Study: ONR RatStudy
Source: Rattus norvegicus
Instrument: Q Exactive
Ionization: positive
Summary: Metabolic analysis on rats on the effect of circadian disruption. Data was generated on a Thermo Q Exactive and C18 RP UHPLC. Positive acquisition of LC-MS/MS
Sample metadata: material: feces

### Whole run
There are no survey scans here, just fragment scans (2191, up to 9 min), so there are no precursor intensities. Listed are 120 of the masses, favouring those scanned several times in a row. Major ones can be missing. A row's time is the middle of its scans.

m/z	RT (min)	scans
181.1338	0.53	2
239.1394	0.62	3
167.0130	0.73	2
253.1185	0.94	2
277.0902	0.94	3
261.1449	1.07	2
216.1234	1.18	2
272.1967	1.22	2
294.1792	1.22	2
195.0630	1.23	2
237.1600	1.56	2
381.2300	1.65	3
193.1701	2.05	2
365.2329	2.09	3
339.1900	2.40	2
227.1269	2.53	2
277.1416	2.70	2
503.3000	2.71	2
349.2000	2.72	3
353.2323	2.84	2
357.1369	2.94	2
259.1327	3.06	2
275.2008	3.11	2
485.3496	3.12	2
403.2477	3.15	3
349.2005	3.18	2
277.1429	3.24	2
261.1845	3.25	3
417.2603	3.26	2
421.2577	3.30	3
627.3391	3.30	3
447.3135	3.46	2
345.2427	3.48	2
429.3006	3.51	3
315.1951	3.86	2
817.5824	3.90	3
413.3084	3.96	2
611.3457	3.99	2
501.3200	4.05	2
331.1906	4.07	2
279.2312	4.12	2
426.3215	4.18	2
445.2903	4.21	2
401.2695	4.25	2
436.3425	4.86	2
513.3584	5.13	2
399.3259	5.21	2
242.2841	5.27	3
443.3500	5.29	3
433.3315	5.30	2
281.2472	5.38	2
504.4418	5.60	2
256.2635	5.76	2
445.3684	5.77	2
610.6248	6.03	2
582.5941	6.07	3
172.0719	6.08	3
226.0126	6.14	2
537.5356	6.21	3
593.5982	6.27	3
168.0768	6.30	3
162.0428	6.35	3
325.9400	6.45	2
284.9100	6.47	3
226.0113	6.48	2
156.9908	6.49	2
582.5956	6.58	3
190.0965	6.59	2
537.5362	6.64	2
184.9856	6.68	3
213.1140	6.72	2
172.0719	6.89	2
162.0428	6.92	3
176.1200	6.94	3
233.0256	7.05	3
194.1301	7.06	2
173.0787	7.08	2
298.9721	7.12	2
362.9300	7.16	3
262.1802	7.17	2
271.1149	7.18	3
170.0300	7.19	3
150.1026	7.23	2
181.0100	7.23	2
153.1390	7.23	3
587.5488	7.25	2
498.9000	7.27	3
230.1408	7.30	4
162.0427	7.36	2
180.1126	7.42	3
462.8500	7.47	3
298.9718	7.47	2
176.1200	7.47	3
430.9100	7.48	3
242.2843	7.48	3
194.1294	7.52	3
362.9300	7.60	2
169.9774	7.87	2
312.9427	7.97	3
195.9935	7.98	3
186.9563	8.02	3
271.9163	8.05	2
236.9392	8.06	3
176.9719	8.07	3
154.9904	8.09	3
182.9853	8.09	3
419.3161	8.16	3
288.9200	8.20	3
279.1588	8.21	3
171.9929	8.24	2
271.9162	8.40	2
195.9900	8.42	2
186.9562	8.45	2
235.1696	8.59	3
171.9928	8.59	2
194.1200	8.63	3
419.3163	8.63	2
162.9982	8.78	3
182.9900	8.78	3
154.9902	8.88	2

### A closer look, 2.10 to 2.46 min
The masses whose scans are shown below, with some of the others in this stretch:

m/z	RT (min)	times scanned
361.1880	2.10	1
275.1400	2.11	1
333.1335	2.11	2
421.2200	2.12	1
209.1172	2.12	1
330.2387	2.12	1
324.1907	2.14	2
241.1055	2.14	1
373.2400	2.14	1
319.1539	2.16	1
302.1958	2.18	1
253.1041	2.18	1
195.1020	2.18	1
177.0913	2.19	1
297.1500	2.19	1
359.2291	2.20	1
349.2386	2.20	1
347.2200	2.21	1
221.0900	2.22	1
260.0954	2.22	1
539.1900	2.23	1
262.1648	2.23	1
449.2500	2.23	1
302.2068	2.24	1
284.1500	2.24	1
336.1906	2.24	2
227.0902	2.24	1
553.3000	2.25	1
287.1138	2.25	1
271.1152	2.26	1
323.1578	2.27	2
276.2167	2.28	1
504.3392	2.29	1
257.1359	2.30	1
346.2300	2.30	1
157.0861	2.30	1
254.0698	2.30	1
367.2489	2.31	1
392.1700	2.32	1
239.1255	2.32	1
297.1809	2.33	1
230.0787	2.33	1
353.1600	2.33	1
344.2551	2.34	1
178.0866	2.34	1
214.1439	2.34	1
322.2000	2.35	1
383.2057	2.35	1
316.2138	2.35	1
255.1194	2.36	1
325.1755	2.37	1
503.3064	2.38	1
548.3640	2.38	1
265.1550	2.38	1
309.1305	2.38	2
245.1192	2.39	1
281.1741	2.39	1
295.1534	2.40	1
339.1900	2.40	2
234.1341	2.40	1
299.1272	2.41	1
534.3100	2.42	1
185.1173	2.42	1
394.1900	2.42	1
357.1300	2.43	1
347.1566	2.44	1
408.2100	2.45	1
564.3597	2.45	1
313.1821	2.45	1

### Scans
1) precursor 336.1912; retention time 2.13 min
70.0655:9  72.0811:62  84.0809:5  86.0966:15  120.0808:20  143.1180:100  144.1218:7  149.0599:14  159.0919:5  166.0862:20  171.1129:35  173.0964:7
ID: [M+H]+ of C17H25N3O4; a weak lead is Ala-Val-Phe, CC(N)C(=O)NC(C(=O)NC(Cc1ccccc1)C(=O)O)C(C)C or something close to it. Likely class: Polypeptides.
Possible structures for C17H25N3O4 [M+H]+ (probability): 25% Ala-Val-Phe, CC(N)C(=O)NC(C(=O)NC(Cc1ccccc1)C(=O)O)C(C)C; 7% Val-Ala-Phe, CC(NC(=O)C(N)C(C)C)C(=O)NC(Cc1ccccc1)C(=O)O; 68% none of these
Peak assignments: 173.0964: C12H13O+ loss of C5H13N3O3; 171.1129: C8H15N2O2+ loss of C9H11NO2; 166.0862: C9H12NO2+ loss of C8H14N2O2; 159.0919: C10H11N2+ loss of C7H15NO4; 149.0599: C9H9O2+ loss of C8H17N3O2; 143.1180: C7H15N2O+ loss of C10H11NO3; 120.0808: C8H10N+; 86.0966: C5H12N+; 84.0809: C5H10N+; 72.0811: C4H10N+; 70.0655: C4H8N+

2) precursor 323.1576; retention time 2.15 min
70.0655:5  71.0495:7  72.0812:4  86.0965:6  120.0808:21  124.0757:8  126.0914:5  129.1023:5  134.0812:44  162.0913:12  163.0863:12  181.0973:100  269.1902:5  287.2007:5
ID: Fragments with one fitting formula: 134.0812 C5H12NO3+, 120.0808 C8H10N+, 86.0965 C5H12N+, 71.0495 C4H7O+. Formula: undetermined. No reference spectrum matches.

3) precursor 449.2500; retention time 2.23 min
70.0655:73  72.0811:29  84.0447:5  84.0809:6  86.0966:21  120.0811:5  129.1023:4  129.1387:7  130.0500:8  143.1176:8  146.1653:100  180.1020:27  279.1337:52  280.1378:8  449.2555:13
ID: Fragments with one fitting formula: 146.1653 C7H20N3+, 130.0500 C5H8NO3+, 129.1387 C7H17N2+, 120.0811 C8H10N+, 86.0966 C5H12N+, 84.0809 C5H10N+, 72.0811 C4H10N+, 70.0655 C4H8N+. Formula: undetermined. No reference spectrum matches.

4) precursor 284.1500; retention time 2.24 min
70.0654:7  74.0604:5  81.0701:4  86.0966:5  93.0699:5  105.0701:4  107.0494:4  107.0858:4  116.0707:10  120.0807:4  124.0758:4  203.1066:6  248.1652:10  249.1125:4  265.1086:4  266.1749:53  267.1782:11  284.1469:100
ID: Fragments with one fitting formula: 120.0807 C8H10N+, 116.0707 C5H10NO2+, 107.0858 C8H11+, 107.0494 C7H7O+, 105.0701 C8H9+, 93.0699 C7H9+, 86.0966 C5H12N+, 81.0701 C6H9+, 74.0604 C3H8NO+, 70.0654 C4H8N+. Formula: undetermined. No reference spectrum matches.

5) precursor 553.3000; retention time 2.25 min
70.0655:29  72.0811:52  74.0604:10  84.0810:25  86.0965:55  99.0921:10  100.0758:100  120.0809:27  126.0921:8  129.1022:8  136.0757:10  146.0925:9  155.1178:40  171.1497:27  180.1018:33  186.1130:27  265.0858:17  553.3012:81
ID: Fragments with one fitting formula: 171.1497 C9H19N2O+, 126.0921 C7H12NO+, 120.0809 C8H10N+, 99.0921 C5H11N2+, 86.0965 C5H12N+, 84.0810 C5H10N+, 74.0604 C3H8NO+, 72.0811 C4H10N+, 70.0655 C4H8N+. Formula: undetermined. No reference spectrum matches.

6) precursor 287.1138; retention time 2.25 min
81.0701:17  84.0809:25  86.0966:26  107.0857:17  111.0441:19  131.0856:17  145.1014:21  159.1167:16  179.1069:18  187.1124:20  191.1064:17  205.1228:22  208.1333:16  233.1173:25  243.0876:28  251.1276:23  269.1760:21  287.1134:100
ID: Best ion formula, uncertain: C14H15N4O3+. The call may need more than this one scan.
Possible structures for C14H14N4O3 [M+H]+ (probability): 35% 10-(2-hydroxyethyl)-7,8-dimethylbenzo[g]pteridine-2,4-dione, Cc1cc2nc3c(=O)[nH]c(=O)nc-3n(CCO)c2cc1C; 65% none of these
Peak assignments: 287.1134: C14H15N4O3+ (precursor); 243.0876: C12H11N4O2+ loss of C2H4O; 233.1173: C12H15N3O2+•; 191.1064: C12H15O2+ loss of C2N4O; 159.1167: C12H15+ loss of C2N4O3; 145.1014: C11H13+ loss of C3H2N4O3; 131.0856: C10H11+ loss of C4H4N4O3; 111.0441: C6H7O2+ loss of C8H8N4O; 107.0857: C8H11+ loss of C6H4N4O3; 84.0809: C5H10N+; 81.0701: C6H9+

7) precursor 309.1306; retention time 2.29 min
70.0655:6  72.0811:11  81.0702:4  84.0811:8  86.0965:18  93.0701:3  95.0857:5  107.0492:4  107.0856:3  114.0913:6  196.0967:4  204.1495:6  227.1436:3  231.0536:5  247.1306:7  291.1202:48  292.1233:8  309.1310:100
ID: Losses from the precursor: H2O to 291.1202. Fragments with one fitting formula: 107.0856 C8H11+, 95.0857 C7H11+, 93.0701 C7H9+, 86.0965 C5H12N+, 84.0811 C5H10N+, 81.0702 C6H9+, 72.0811 C4H10N+, 70.0655 C4H8N+. Formula candidates: C11H21N2O8+, score 0.12. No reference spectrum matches.

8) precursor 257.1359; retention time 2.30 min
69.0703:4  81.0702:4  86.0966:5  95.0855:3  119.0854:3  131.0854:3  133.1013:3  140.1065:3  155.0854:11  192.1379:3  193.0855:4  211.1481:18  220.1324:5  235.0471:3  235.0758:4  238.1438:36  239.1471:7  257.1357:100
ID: Fragments with one fitting formula: 155.0854 C12H11+, 133.1013 C10H13+, 131.0854 C10H11+, 119.0854 C9H11+, 95.0855 C7H11+, 86.0966 C5H12N+, 81.0702 C6H9+, 69.0703 C5H9+. Formula: undetermined. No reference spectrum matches.

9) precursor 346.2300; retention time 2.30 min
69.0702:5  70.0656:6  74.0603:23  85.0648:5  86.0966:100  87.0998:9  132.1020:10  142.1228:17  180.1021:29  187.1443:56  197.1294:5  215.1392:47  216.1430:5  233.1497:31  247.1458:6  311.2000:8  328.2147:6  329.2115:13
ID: Fragments with one fitting formula: 86.0966 C5H12N+, 74.0603 C3H8NO+, 70.0656 C4H8N+, 69.0702 C5H9+. Formula: undetermined. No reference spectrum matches.

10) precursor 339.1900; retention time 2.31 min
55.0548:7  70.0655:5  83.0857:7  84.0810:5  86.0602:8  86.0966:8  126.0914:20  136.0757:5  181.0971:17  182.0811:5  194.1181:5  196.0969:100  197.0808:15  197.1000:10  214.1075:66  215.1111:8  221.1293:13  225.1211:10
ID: Best ion formula, uncertain: C17H27N2O5+. This scan alone may not settle the call.
Peak assignments: 221.1293: C12H17N2O2+ loss of C5H10O3; 214.1075: C10H16NO4+ loss of C7H11NO; 197.0808: C10H13O4+ loss of C7H14N2O; 196.0969: C10H14NO3+ loss of C7H13NO2; 194.1181: C11H16NO2+ loss of C6H11NO3; 182.0811: C9H12NO3+ loss of C8H15NO2; 181.0971: C9H13N2O2+ loss of C8H14O3; 136.0757: C8H10NO+; 126.0914: C7H12NO+; 86.0966: C5H12N+; 86.0602: C4H8NO+; 84.0810: C5H10N+; 83.0857: C6H11+; 70.0655: C4H8N+; 55.0548: C4H7+

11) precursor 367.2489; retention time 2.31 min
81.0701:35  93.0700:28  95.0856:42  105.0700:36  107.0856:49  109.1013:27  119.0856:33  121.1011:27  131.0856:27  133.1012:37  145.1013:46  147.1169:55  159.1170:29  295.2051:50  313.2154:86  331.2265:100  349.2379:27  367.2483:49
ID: Losses from the precursor: H2O to 349.2379, 2 H2O to 331.2265. Fragments with one fitting formula: 159.1170 C12H15+, 147.1169 C11H15+, 145.1013 C11H13+, 133.1012 C10H13+, 131.0856 C10H11+, 119.0856 C9H11+, 109.1013 C8H13+, 107.0856 C8H11+, 105.0700 C8H9+, 95.0856 C7H11+, 93.0700 C7H9+, 81.0701 C6H9+. Formula: undetermined. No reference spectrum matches.

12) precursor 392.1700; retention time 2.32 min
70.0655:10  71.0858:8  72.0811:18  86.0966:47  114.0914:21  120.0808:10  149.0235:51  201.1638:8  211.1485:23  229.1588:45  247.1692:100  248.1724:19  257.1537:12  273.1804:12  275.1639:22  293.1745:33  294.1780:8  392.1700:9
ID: Formula candidates: C20H26NO7+, score 0.53. If C20H26NO7+: fragment formulas: 293.1745 C17H25O4+, 275.1639 C17H23O3+, 257.1537 C17H21O2+, 247.1692 C16H23O2+, 229.1588 C16H21O+, 211.1485 C16H19+, 201.1638 C15H21+, 149.0235 C8H5O3+, 71.0858 C5H11+. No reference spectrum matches.

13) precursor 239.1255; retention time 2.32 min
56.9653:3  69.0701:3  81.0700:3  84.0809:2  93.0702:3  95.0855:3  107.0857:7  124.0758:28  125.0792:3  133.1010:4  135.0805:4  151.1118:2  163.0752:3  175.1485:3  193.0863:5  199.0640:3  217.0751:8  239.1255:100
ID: Best ion formula, uncertain: C11H20NaO4+. This ion alone may not settle the call.

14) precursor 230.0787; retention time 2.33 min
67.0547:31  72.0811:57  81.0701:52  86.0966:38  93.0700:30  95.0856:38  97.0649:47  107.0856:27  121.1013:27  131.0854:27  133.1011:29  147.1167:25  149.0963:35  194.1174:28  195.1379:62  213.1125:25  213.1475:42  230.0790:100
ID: Ion C11H13NNaO3+, likely [M+Na]+ of C11H13NO3; structure open. This ion alone may not settle the call.
Peak assignments: 230.0790: C11H13NNaO3+ (precursor); 149.0963: C10H13O+ loss of CNNaO2; 133.1011: C10H13+ loss of CNNaO3; 131.0854: C10H11+ loss of CH2NNaO3; 107.0856: C8H11+ loss of C3H2NNaO3; 97.0649: C6H9O+ loss of C5H4NNaO2; 95.0856: C7H11+ loss of C4H2NNaO3; 93.0700: C7H9+ loss of C4H4NNaO3; 81.0701: C6H9+ loss of C5H4NNaO3; 72.0811: C4H10N+ loss of C7H3NaO3; 67.0547: C5H7+ loss of C6H6NNaO3

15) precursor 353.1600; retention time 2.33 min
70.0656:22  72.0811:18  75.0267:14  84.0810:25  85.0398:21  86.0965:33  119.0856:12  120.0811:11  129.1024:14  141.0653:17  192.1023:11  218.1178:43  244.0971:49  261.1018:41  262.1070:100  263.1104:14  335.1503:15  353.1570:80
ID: Losses from the precursor: H2O to 335.1503. Fragments with one fitting formula: 141.0653 C6H9N2O2+, 120.0811 C8H10N+, 119.0856 C9H11+, 86.0965 C5H12N+, 85.0398 C3H5N2O+, 84.0810 C5H10N+, 72.0811 C4H10N+, 70.0656 C4H8N+. Formula candidates: C19H21N4O3+, score 0.25. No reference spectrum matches.

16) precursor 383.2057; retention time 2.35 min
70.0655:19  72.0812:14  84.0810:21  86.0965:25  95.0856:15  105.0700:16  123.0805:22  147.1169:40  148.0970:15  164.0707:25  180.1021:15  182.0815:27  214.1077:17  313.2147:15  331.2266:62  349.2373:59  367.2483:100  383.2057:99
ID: Fragments with one fitting formula: 148.0970 C6H14NO3+, 147.1169 C11H15+, 105.0700 C8H9+, 95.0856 C7H11+, 86.0965 C5H12N+, 84.0810 C5H10N+, 72.0812 C4H10N+, 70.0655 C4H8N+. Formula: undetermined. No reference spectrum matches.

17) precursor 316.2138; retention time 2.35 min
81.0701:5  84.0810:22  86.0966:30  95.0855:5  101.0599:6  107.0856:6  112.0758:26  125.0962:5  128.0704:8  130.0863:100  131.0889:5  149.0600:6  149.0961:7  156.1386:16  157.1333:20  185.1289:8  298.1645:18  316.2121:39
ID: Best ion formula, uncertain: C16H30NO5+. The call may need more than this one scan.
Possible structures for C16H29NO5 [M+H]+ (probability): 27% COC(=O)CCC(=O)OCCN1C(C)(C)CC(O)CC1(C)C; 3% C=C(CC(=O)OC)OOCCN1C(C)(C)CC(O)CC1(C)C; 70% none of these
Peak assignments: 316.2121: C16H30NO5+ (precursor); 156.1386: C9H18NO+ loss of C7H12O4; 149.0961: C10H13O+; 149.0600: C9H9O2+; 130.0863: C6H12NO2+ loss of C10H18O3; 128.0704: C6H10NO2+ loss of C10H20O3; 125.0962: C8H13O+ loss of C8H17NO4; 112.0758: C6H10NO+; 107.0856: C8H11+; 101.0599: C5H9O2+; 95.0855: C7H11+; 86.0966: C5H12N+; 84.0810: C5H10N+; 81.0701: C6H9+

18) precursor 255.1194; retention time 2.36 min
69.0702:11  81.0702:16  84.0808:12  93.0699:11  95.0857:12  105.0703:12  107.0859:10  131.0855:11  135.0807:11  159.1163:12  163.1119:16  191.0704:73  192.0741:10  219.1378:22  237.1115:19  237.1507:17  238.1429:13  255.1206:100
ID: Fragments with one fitting formula: 131.0855 C10H11+, 105.0703 C8H9+, 95.0857 C7H11+, 93.0699 C7H9+, 81.0702 C6H9+, 69.0702 C5H9+. Formula: undetermined. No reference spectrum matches.

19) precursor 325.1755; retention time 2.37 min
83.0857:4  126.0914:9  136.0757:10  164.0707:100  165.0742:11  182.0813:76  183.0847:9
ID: Best ion formula, uncertain: C16H25N2O5+. The call may need more than this one scan.
Peak assignments: 182.0813: C9H12NO3+ loss of C7H13NO2; 164.0707: C9H10NO2+ loss of C7H15NO3; 136.0757: C8H10NO+ loss of C8H15NO4; 126.0914: C7H12NO+ loss of C9H13NO4; 83.0857: C6H11+

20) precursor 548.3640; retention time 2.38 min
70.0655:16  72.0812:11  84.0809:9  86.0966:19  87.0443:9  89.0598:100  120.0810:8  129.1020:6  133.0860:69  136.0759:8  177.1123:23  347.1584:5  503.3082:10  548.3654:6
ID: Best ion formula, uncertain: C24H54NO12+.
Peak assignments: 548.3654: C24H54NO12+ (precursor); 503.3082: C22H47O12+ loss of C2H7N; 177.1123: C8H17O4+; 136.0759: C8H10NO+; 133.0860: C6H13O3+; 120.0810: C8H10N+; 89.0598: C4H9O2+; 87.0443: C4H7O2+; 86.0966: C5H12N+; 84.0809: C5H10N+; 72.0812: C4H10N+; 70.0655: C4H8N+

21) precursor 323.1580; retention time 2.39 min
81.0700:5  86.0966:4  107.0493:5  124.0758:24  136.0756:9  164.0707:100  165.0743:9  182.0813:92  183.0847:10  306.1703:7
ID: Best ion formula, uncertain: C16H23N2O5+.
Peak assignments: 182.0813: C9H12NO3+ loss of C7H11NO2; 164.0707: C9H10NO2+ loss of C7H13NO3; 136.0756: C8H10NO+ loss of C8H13NO4; 124.0758: C7H10NO+ loss of C9H13NO4; 107.0493: C7H7O+; 86.0966: C5H12N+; 81.0700: C6H9+

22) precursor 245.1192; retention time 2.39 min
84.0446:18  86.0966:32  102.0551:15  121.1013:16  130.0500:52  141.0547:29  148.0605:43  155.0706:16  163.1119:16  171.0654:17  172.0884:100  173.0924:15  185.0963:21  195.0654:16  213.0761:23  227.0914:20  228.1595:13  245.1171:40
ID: Fragments with one fitting formula: 155.0706 C8H11O3+. Formula: undetermined. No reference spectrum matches.

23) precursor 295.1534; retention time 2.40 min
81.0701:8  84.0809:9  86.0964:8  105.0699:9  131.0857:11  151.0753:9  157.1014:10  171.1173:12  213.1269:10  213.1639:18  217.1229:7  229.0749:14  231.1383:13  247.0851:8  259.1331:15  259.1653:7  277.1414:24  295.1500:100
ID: Losses from the precursor: 2 H2O to 259.1331, CH2O2 + H2O to 231.1383. Fragments with one fitting formula: 171.1173 C13H15+, 157.1014 C12H13+, 131.0857 C10H11+, 105.0699 C8H9+, 86.0964 C5H12N+, 84.0809 C5H10N+, 81.0701 C6H9+. Formula: undetermined. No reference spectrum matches.

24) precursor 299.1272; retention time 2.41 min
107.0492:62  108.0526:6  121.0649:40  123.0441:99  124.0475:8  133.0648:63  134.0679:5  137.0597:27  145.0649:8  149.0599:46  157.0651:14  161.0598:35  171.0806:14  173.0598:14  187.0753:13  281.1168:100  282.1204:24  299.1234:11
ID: Ion C18H19O4+, likely [M+H]+ of C18H18O4; structure open.
Possible structures for C18H18O4 [M+H]+ (probability): 40% Enterolactone, O=C1OCC(Cc2cccc(O)c2)C1Cc1cccc(O)c1; 60% none of these
Peak assignments: 281.1168: C18H17O3+ loss of H2O; 187.0753: C12H11O2+ loss of C6H8O2; 173.0598: C11H9O2+ loss of C7H10O2; 171.0806: C12H11O+ loss of C6H8O3; 161.0598: C10H9O2+ loss of C8H10O2; 157.0651: C11H9O+ loss of C7H10O3; 149.0599: C9H9O2+ loss of C9H10O2; 145.0649: C10H9O+ loss of C8H10O3; 137.0597: C8H9O2+ loss of C10H10O2; 133.0648: C9H9O+ loss of C9H10O3; 123.0441: C7H7O2+ loss of C11H12O2; 121.0649: C8H9O+ loss of C10H10O3; 107.0492: C7H7O+ loss of C11H12O3

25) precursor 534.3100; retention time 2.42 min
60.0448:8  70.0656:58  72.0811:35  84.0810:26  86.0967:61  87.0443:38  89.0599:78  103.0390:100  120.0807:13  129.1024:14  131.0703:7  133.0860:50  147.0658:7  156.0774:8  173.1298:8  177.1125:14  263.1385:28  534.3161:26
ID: Best ion formula, uncertain: C22H48NO13+.
Peak assignments: 534.3161: C22H48NO13+ (precursor); 177.1125: C8H17O4+; 147.0658: C6H11O4+; 133.0860: C6H13O3+; 131.0703: C6H11O3+; 103.0390: C4H7O3+; 89.0599: C4H9O2+; 87.0443: C4H7O2+

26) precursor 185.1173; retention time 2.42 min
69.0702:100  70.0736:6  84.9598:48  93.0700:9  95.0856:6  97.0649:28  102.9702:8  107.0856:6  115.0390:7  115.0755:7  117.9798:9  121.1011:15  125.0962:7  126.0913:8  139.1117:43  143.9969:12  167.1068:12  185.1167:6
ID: Ion C10H17O3+, likely [M+H]+ of C10H16O3; structure open.
Peak assignments: 185.1167: C10H17O3+ (precursor); 167.1068: C10H15O2+ loss of H2O; 139.1117: C9H15O+ loss of CH2O2; 125.0962: C8H13O+ loss of C2H4O2; 115.0755: C6H11O2+ loss of C4H6O; 115.0390: C5H7O3+ loss of C5H10; 107.0856: C8H11+ loss of C2H6O3; 97.0649: C6H9O+ loss of C4H8O2; 95.0856: C7H11+ loss of C3H6O3; 93.0700: C7H9+ loss of C3H8O3; 69.0702: C5H9+ loss of C5H8O3

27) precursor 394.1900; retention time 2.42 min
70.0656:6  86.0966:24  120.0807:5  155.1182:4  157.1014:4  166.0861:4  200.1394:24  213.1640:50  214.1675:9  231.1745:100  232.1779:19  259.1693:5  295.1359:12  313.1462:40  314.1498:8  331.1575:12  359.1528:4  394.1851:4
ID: Fragments with one fitting formula: 86.0966 C5H12N+, 70.0656 C4H8N+. Formula: undetermined. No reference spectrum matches.

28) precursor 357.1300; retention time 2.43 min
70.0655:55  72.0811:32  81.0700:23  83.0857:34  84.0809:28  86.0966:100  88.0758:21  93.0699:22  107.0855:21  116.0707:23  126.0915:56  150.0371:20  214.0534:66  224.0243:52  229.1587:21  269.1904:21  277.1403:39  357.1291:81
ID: Fragments with one fitting formula: 116.0707 C5H10NO2+, 107.0855 C8H11+, 93.0699 C7H9+, 88.0758 C4H10NO+, 86.0966 C5H12N+, 84.0809 C5H10N+, 83.0857 C6H11+, 81.0700 C6H9+, 72.0811 C4H10N+, 70.0655 C4H8N+. Formula candidates: C16H25N2O3S2+, score 0.21. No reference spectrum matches.

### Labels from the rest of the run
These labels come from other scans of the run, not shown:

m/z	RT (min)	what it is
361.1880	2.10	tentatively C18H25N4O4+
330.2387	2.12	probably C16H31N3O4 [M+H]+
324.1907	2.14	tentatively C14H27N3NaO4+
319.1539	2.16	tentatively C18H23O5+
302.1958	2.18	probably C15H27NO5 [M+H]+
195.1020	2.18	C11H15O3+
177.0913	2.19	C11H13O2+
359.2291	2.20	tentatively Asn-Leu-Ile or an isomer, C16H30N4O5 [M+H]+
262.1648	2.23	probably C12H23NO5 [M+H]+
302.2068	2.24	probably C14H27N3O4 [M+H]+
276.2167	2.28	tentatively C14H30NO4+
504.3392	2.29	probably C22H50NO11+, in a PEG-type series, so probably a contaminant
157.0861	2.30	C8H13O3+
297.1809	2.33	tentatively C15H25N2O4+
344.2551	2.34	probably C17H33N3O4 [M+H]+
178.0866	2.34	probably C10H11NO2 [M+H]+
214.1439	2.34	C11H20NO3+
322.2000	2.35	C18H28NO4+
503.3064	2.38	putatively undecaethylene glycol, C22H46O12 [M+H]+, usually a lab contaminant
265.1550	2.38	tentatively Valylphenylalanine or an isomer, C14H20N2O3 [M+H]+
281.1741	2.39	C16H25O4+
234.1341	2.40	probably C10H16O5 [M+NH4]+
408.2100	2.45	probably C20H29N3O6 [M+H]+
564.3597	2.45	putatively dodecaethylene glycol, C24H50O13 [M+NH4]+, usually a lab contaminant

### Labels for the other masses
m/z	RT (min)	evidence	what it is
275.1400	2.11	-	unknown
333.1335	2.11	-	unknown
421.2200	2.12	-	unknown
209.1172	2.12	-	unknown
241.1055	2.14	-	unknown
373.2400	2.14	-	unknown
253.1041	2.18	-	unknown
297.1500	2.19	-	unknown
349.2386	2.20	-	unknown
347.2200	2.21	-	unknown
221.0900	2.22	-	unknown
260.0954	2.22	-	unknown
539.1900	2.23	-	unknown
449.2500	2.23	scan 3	unknown
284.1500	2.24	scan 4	unknown
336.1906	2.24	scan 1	tentatively Ala-Val-Phe or an isomer, C17H25N3O4 [M+H]+
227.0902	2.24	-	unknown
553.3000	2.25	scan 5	unknown
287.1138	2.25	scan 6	tentatively C14H15N4O3+
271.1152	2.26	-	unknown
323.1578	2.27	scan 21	tentatively C16H23N2O5+
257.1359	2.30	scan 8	unknown
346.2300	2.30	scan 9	unknown
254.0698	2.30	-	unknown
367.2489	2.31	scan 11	unknown
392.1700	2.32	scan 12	unknown
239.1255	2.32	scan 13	tentatively C11H20NaO4+
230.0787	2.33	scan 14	probably C11H13NO3 [M+Na]+
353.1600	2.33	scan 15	unknown
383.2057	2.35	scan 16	unknown
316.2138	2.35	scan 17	tentatively C16H30NO5+
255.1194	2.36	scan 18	unknown
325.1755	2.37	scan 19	tentatively C16H25N2O5+
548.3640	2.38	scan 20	tentatively C24H54NO12+, in a PEG-type series, so probably a contaminant
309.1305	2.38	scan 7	unknown
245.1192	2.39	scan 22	unknown
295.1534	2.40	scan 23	unknown
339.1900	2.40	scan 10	tentatively C17H27N2O5+
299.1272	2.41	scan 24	probably C18H18O4 [M+H]+
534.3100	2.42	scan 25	tentatively C22H48NO13+
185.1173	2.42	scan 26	probably C10H16O3 [M+H]+
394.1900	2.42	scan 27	unknown
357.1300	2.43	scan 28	unknown
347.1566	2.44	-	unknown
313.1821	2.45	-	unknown